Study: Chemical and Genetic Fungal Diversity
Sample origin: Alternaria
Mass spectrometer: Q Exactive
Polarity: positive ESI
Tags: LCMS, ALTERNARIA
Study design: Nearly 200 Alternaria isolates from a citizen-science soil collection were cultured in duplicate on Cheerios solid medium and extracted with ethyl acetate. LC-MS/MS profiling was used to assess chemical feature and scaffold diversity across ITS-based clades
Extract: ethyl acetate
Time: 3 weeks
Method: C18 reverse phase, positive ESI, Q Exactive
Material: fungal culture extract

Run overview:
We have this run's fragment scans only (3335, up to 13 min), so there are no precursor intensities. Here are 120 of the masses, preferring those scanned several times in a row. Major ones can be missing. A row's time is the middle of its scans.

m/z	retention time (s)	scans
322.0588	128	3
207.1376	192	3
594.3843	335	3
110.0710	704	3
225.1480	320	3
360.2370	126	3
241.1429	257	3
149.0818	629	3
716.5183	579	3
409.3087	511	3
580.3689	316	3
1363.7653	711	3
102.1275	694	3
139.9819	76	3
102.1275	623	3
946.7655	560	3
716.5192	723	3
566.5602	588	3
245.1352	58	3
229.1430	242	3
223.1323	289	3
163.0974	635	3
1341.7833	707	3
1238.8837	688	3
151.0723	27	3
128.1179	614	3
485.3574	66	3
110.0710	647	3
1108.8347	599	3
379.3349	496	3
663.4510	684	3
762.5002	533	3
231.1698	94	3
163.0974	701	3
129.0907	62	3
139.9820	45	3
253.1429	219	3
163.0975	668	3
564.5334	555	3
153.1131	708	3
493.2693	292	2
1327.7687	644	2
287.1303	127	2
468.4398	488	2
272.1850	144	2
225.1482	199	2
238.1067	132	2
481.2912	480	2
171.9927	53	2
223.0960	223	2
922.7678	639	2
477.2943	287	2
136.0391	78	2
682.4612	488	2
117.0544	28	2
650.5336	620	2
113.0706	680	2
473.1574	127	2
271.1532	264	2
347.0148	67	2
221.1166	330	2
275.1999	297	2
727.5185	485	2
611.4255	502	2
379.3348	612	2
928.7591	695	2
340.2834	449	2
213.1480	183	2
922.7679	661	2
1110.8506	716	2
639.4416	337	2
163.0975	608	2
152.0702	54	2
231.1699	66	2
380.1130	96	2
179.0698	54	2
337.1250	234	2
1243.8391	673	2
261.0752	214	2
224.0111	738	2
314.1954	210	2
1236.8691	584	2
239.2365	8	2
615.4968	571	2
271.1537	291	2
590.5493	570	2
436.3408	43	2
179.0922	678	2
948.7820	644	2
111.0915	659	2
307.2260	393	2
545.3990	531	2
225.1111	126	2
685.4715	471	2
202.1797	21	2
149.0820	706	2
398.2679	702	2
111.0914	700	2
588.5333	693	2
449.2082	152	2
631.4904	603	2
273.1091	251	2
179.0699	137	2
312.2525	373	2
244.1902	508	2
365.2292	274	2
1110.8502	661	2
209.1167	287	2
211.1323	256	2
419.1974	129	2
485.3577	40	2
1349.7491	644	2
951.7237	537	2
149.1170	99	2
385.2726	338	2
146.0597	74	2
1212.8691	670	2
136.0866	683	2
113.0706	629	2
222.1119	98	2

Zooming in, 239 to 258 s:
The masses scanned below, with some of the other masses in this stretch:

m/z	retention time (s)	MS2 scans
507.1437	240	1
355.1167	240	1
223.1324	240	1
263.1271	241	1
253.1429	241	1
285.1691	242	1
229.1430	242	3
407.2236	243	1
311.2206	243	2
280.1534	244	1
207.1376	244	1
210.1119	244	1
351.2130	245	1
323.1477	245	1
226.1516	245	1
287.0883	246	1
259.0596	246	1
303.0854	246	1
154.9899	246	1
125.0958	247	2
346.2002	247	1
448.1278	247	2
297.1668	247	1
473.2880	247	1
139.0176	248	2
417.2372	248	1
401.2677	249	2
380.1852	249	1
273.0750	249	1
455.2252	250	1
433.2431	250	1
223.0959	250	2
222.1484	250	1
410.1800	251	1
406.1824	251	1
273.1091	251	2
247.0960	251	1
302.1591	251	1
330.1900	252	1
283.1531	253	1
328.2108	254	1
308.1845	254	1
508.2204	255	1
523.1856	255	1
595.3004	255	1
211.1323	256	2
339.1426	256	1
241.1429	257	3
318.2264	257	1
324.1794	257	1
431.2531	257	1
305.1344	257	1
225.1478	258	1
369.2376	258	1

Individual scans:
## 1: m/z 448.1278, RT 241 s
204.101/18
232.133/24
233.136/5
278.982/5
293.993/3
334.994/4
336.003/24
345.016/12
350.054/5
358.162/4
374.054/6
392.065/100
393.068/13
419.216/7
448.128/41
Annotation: Precursor loses C4H8 to 392.065. Candidate ion formulas, none certain: C18H28NO8P2+ 0.43.

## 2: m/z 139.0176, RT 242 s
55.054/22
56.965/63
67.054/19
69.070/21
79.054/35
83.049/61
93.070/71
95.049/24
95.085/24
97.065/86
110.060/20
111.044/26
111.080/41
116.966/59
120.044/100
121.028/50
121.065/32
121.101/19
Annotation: Reads as calcium adduct ion (CaC4H7N2O+). A better scan would help confirm this.

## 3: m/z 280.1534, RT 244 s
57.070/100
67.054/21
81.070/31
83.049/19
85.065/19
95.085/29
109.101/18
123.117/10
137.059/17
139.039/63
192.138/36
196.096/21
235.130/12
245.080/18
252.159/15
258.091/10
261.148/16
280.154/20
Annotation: Best ion formula, uncertain: C15H22NO4+.
Peaks: m/z 280.154 C15H22NO4+ (precursor); m/z 252.159 C14H22NO3+ loss of CO; m/z 196.096 C10H14NO3+ loss of C5H8O; m/z 192.138 C12H18NO+ loss of C3H4O3; m/z 139.039 C7H7O3+ loss of C8H15NO; m/z 137.059 C8H9O2+ loss of C7H13NO2; m/z 123.117 C9H15+ loss of C6H7NO4; m/z 109.101 C8H13+ loss of C7H9NO4; m/z 95.085 C7H11+ loss of C8H11NO4; m/z 85.065 C5H9O+ loss of C10H13NO3; m/z 83.049 C5H7O+ loss of C10H15NO3; m/z 81.070 C6H9+ loss of C9H13NO4; m/z 67.054 C5H7+; m/z 57.070 C4H9+

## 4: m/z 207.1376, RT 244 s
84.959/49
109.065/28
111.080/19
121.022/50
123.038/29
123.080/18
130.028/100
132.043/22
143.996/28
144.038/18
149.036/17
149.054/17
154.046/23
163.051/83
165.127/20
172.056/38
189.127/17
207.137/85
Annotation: Precursor loses H2O to 189.127, C2H2O to 165.127. By mass alone: 165.127 C11H17O+, 123.080 C8H11O+, 111.080 C7H11O+, 109.065 C7H9O+.

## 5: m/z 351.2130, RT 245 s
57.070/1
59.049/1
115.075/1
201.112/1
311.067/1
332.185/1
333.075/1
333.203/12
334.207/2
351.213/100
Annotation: Best ion formula, uncertain: C18H32NaO5+.
Peaks: m/z 351.213 C18H32NaO5+ (precursor); m/z 333.203 C18H30NaO4+ loss of H2O; m/z 201.112 C10H17O4+ loss of C8H15NaO; m/z 115.075 C6H11O2+; m/z 59.049 C3H7O+; m/z 57.070 C4H9+

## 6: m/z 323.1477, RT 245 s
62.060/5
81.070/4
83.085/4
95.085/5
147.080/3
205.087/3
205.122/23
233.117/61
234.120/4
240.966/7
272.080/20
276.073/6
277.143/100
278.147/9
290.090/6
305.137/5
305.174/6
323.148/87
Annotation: Likely formula C17H22O6 ([M+H]+, ion C17H23O6+).
Peaks: m/z 323.148 C17H23O6+ (precursor); m/z 305.137 C17H21O5+ loss of H2O; m/z 277.143 C16H21O4+ loss of CH2O2; m/z 233.117 C14H17O3+ loss of C3H6O3; m/z 205.122 C13H17O2+ loss of C4H6O4; m/z 95.085 C7H11+
Ranked candidates for C17H22O6 [M+H]+: COc1ccc(C2(C(=O)O)CCC3(CC2)OCCO3)cc1OC (15%); other (85%)

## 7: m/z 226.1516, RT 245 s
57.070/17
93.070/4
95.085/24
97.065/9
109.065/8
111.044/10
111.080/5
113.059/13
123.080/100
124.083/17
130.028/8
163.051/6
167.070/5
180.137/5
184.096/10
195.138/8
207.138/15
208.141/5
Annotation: By mass alone: 57.070 C4H9+.

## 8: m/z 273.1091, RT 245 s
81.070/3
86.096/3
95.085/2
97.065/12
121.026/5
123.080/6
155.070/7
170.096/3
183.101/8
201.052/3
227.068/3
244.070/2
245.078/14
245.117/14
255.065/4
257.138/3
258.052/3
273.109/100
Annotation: Precursor loses C2H4 to 245.078, C2H6O to 227.068. By mass alone: 170.096 C12H12N+, 155.070 C8H11O3+, 123.080 C8H11O+, 97.065 C6H9O+, 95.085 C7H11+, 86.096 C5H12N+, 81.070 C6H9+.

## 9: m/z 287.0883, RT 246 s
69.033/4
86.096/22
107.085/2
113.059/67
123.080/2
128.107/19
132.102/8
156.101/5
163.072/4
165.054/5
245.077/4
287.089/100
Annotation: By mass alone: 156.101 C8H14NO2+, 132.102 C6H14NO2+, 128.107 C7H14NO+, 113.059 C6H9O2+, 86.096 C5H12N+, 69.033 C4H5O+.

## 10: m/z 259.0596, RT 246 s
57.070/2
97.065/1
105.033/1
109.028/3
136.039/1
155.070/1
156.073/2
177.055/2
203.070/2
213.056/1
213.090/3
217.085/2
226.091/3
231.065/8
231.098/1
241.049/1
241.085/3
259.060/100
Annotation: Composition C14H11O5+; not identified further.

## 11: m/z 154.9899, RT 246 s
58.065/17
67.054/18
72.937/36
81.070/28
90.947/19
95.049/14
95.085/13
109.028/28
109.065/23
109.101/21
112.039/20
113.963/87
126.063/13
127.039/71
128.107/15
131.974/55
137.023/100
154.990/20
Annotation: Reads as iron adduct ion (FeC4H7N2O+).

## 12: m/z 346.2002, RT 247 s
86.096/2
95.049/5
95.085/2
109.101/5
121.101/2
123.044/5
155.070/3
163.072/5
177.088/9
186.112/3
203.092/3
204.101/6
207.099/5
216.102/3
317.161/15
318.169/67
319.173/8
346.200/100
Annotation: Precursor loses C2H4 to 318.169. Candidate ion formulas, none certain: C20H28NO4+ 0.52. Assuming C20H28NO4+: fragment formulas: 318.169 C18H24NO4+, 216.102 C13H14NO2+, 204.101 C12H14NO2+, 186.112 C9H16NO3+, 155.070 C8H11O3+, 123.044 C7H7O2+, 109.101 C8H13+, 95.049 C6H7O+.

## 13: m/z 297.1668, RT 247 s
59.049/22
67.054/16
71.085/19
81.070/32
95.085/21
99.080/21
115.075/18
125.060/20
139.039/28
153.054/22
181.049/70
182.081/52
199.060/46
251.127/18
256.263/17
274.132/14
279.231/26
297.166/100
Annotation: Best ion formula, uncertain: C14H26NaO5+. A better scan would help confirm this.
Peaks: m/z 297.166 C14H26NaO5+ (precursor); m/z 153.054 C8H9O3+; m/z 139.039 C7H7O3+; m/z 125.060 C7H9O2+; m/z 115.075 C6H11O2+ loss of C8H15NaO3; m/z 99.080 C6H11O+ loss of C8H15NaO4; m/z 95.085 C7H11+; m/z 81.070 C6H9+; m/z 71.085 C5H11+; m/z 67.054 C5H7+; m/z 59.049 C3H7O+

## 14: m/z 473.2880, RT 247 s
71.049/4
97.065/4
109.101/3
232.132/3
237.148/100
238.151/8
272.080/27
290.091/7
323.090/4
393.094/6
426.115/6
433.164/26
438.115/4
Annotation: Composition C28H41O6+; not identified further. A better scan would help confirm this.
Peaks: m/z 237.148 C14H21O3+; m/z 71.049 C4H7O+

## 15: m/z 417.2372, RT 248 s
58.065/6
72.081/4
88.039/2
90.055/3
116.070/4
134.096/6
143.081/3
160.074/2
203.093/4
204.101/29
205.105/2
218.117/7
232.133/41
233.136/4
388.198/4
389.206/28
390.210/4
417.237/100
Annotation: Likely formula C23H32N2O5 ([M+H]+, ion C23H33N2O5+).
Peaks: m/z 417.237 C23H33N2O5+ (precursor); m/z 389.206 C21H29N2O5+ loss of C2H4; m/z 232.133 C14H18NO2+ loss of C9H15NO3; m/z 218.117 C13H16NO2+ loss of C10H17NO3; m/z 204.101 C12H14NO2+; m/z 160.074 C10H10NO+; m/z 143.081 C6H11N2O2+; m/z 134.096 C9H12N+; m/z 116.070 C5H10NO2+; m/z 90.055 C3H8NO2+; m/z 88.039 C3H6NO2+; m/z 72.081 C4H10N+; m/z 58.065 C3H8N+

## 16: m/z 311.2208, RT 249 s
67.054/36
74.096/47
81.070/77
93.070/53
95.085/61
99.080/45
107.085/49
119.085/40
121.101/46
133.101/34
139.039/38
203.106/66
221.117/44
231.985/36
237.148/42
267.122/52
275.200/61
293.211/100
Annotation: Precursor loses H2O to 293.211, 2 H2O to 275.200. By mass alone: 139.039 C7H7O3+, 133.101 C10H13+, 121.101 C9H13+, 119.085 C9H11+, 107.085 C8H11+, 99.080 C6H11O+, 95.085 C7H11+, 93.070 C7H9+, 81.070 C6H9+, 74.096 C4H12N+, 67.054 C5H7+.

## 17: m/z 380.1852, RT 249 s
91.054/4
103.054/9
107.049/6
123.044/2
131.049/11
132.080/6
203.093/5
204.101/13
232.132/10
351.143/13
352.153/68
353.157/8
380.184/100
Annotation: Precursor loses C2H4 to 352.153. By mass alone: 132.080 C9H10N+, 107.049 C7H7O+, 103.054 C8H7+, 91.054 C7H7+. Candidate ion formulas, none certain: C23H26NO4+ 0.47.

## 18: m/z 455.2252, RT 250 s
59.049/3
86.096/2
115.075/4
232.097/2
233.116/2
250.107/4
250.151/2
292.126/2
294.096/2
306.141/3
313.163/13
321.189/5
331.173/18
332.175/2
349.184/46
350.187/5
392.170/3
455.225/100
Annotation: Tentatively CC(C)CC1NC(=O)C(C)N(C)C(=O)CNC(=O)C(C(O)c2ccccc2)N(C)C1=O or a related isomer (C22H32N4O5, [M+Na]+).
Peaks: m/z 455.225 C22H32N4NaO5+ (precursor); m/z 349.184 C15H26N4NaO4+ loss of C7H6O; m/z 331.173 C15H24N4NaO3+ loss of C7H8O2; m/z 321.189 C14H26N4NaO3+ loss of C8H6O2; m/z 313.163 C15H22N4NaO2+ loss of C7H10O3; m/z 306.141 C13H21N3NaO4+ loss of C9H11NO; m/z 250.107 C13H16NO4+; m/z 233.116 C14H17O3+; m/z 232.097 C13H14NO3+; m/z 115.075 C6H11O2+; m/z 59.049 C3H7O+

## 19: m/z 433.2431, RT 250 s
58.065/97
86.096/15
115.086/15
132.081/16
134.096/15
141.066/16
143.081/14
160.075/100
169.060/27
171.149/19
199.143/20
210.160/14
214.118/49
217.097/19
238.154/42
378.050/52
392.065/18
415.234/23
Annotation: Comes out with scan 18, and the two masses fit one molecule, C22H32N4O5, as [M+Na]+ there and [M+H]+ here. Tentatively CC(C)CC1NC(=O)C(C)N(C)C(=O)CNC(=O)C(C(O)c2ccccc2)N(C)C1=O or a related isomer (C22H32N4O5, [M+H]+).
Peaks: m/z 415.234 C22H31N4O4+ loss of H2O; m/z 238.154 C12H20N3O2+ loss of C10H13NO3; m/z 217.097 C12H13N2O2+; m/z 214.118 C9H16N3O3+; m/z 210.160 C11H20N3O+; m/z 199.143 C10H19N2O2+; m/z 171.149 C9H19N2O+; m/z 169.060 C7H9N2O3+; m/z 160.075 C10H10NO+; m/z 143.081 C6H11N2O2+; m/z 141.066 C6H9N2O2+; m/z 134.096 C9H12N+; m/z 132.081 C9H10N+; m/z 115.086 C5H11N2O+; m/z 86.096 C5H12N+; m/z 58.065 C3H8N+

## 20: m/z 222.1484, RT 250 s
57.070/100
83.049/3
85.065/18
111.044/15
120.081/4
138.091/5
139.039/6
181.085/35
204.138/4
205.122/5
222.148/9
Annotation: Composition C13H20NO2+; not identified further.
Peaks: m/z 222.148 C13H20NO2+ (precursor); m/z 205.122 C13H17O2+ loss of NH3; m/z 204.138 C13H18NO+ loss of H2O; m/z 111.044 C6H7O2+ loss of C7H13N; m/z 85.065 C5H9O+ loss of C8H11NO; m/z 57.070 C4H9+ loss of C9H11NO2

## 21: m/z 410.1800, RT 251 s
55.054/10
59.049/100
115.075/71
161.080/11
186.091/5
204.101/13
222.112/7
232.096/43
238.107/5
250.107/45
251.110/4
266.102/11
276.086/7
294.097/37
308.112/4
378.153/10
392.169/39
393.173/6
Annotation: Composition C20H28NO8+; not identified further.
Peaks: m/z 392.169 C20H26NO7+ loss of H2O; m/z 378.153 C19H24NO7+ loss of CH4O; m/z 308.112 C15H18NO6+ loss of C5H10O2; m/z 294.097 C14H16NO6+ loss of C6H12O2; m/z 276.086 C14H14NO5+ loss of C6H14O3; m/z 266.102 C13H16NO5+ loss of C7H12O3; m/z 250.107 C13H16NO4+ loss of C7H12O4; m/z 238.107 C12H16NO4+ loss of C8H12O4; m/z 232.096 C13H14NO3+ loss of C7H14O5; m/z 222.112 C12H16NO3+ loss of C8H12O5; m/z 204.101 C12H14NO2+; m/z 186.091 C12H12NO+; m/z 161.080 C7H13O4+; m/z 115.075 C6H11O2+; m/z 59.049 C3H7O+; m/z 55.054 C4H7+

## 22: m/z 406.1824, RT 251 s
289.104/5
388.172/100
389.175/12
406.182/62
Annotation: Precursor loses H2O to 388.172.

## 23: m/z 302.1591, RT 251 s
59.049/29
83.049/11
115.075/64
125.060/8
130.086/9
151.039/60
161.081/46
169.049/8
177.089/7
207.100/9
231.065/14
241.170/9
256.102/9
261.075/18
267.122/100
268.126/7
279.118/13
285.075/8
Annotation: Likely formula C14H20O6 ([M+NH4]+, ion C14H24NO6+).
Peaks: m/z 267.122 C14H19O5+ loss of H2O + NH3; m/z 207.100 C12H15O3+; m/z 169.049 C8H9O4+ loss of C6H15NO2; m/z 161.081 C7H13O4+ loss of C7H11NO2; m/z 151.039 C8H7O3+; m/z 125.060 C7H9O2+ loss of C7H15NO4; m/z 115.075 C6H11O2+ loss of C8H13NO4; m/z 83.049 C5H7O+; m/z 59.049 C3H7O+

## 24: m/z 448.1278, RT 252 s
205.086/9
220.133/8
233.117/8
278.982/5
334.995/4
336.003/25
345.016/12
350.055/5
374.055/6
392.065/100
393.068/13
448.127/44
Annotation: Likely metal adduct ion.

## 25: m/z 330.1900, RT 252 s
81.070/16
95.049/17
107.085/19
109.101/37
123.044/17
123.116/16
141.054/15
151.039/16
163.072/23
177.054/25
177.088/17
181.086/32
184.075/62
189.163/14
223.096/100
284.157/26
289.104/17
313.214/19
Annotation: By mass alone: 141.054 C7H9O3+, 123.116 C9H15+, 123.044 C7H7O2+, 109.101 C8H13+, 107.085 C8H11+, 95.049 C6H7O+, 81.070 C6H9+. Candidate ion formulas, none certain: C16H28NO6+ 0.11.

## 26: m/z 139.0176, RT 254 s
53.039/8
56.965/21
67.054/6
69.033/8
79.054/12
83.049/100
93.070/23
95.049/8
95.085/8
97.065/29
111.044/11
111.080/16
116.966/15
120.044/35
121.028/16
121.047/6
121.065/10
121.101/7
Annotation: Reads as calcium adduct ion (CaC4H7N2O+). A better scan would help confirm this.

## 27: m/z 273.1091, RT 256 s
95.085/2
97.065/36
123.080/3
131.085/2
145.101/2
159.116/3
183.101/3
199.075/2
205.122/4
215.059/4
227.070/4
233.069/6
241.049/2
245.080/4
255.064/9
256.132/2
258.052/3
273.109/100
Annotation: Best ion formula, uncertain: C14H18NaO4+.
Peaks: m/z 273.109 C14H18NaO4+ (precursor); m/z 205.122 C13H17O2+ loss of CHNaO2; m/z 199.075 C13H11O2+; m/z 183.101 C10H15O3+ loss of C4H3NaO; m/z 159.116 C12H15+ loss of C2H3NaO4; m/z 145.101 C11H13+ loss of C3H5NaO4; m/z 131.085 C10H11+ loss of C4H7NaO4; m/z 123.080 C8H11O+ loss of C6H7NaO3; m/z 97.065 C6H9O+ loss of C8H9NaO3; m/z 95.085 C7H11+ loss of C7H7NaO4

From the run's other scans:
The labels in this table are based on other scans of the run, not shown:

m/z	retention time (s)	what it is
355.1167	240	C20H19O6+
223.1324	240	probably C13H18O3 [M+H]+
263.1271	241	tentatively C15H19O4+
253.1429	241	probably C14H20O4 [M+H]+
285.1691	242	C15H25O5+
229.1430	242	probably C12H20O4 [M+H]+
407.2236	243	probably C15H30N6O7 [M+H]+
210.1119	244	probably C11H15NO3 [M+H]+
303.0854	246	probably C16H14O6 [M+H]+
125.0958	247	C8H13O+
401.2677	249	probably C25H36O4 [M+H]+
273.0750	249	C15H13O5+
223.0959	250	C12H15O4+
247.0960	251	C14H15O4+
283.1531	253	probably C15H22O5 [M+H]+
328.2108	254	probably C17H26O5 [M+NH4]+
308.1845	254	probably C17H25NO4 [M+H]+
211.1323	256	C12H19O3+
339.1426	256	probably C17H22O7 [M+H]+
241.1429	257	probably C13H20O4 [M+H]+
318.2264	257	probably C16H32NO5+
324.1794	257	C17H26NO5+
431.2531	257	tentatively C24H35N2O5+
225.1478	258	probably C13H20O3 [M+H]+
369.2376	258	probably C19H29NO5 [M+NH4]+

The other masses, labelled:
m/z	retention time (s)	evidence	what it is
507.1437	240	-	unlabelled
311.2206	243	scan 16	unlabelled
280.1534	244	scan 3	tentatively C15H22NO4+
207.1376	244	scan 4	unlabelled
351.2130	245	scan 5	tentatively C18H32NaO5+
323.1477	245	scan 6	probably C17H22O6 [M+H]+
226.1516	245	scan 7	unlabelled
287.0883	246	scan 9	unlabelled
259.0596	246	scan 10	probably C14H11O5+
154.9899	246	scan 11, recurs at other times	probably an iron adduct ion (perhaps background, or a peak's tail)
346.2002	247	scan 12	unlabelled
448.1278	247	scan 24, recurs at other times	probably a metal adduct ion (perhaps background, or a peak's tail)
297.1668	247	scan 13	tentatively C14H26NaO5+
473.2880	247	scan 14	probably C28H41O6+
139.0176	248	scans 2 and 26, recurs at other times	probably a calcium adduct ion (perhaps background, or a peak's tail)
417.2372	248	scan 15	probably C23H32N2O5 [M+H]+
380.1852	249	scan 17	unlabelled
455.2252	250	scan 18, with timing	probably [M+Na]+ of the molecule that gives 433.2431 (C22H32N4O5)
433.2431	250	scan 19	tentatively CC(C)CC1NC(=O)C(C)N(C)C(=O)CNC(=O)C(C(O)c2ccccc2)N(C)C1=O or an isomer, C22H32N4O5 [M+H]+
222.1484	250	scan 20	C13H20NO2+
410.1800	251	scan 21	C20H28NO8+
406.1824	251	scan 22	unlabelled
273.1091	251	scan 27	tentatively C14H18NaO4+
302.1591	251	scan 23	probably C14H20O6 [M+NH4]+
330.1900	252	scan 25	unlabelled
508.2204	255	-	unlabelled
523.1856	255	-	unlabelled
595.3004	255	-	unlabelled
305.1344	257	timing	probably [M+Na]+ of the molecule that gives 283.1531 (C15H22O5)

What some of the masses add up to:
- At 250 s, 2 masses probably come from one molecule, tentatively CC(C)CC1NC(=O)C(C)N(C)C(=O)CNC(=O)C(C(O)c2ccccc2)N(C)C1=O or an isomer (C22H32N4O5): 433.2431 [M+H]+ and 455.2252 [M+Na]+.
- At 253 s, 2 masses probably come from one molecule, C15H22O5: 283.1531 [M+H]+ and 305.1344 [M+Na]+.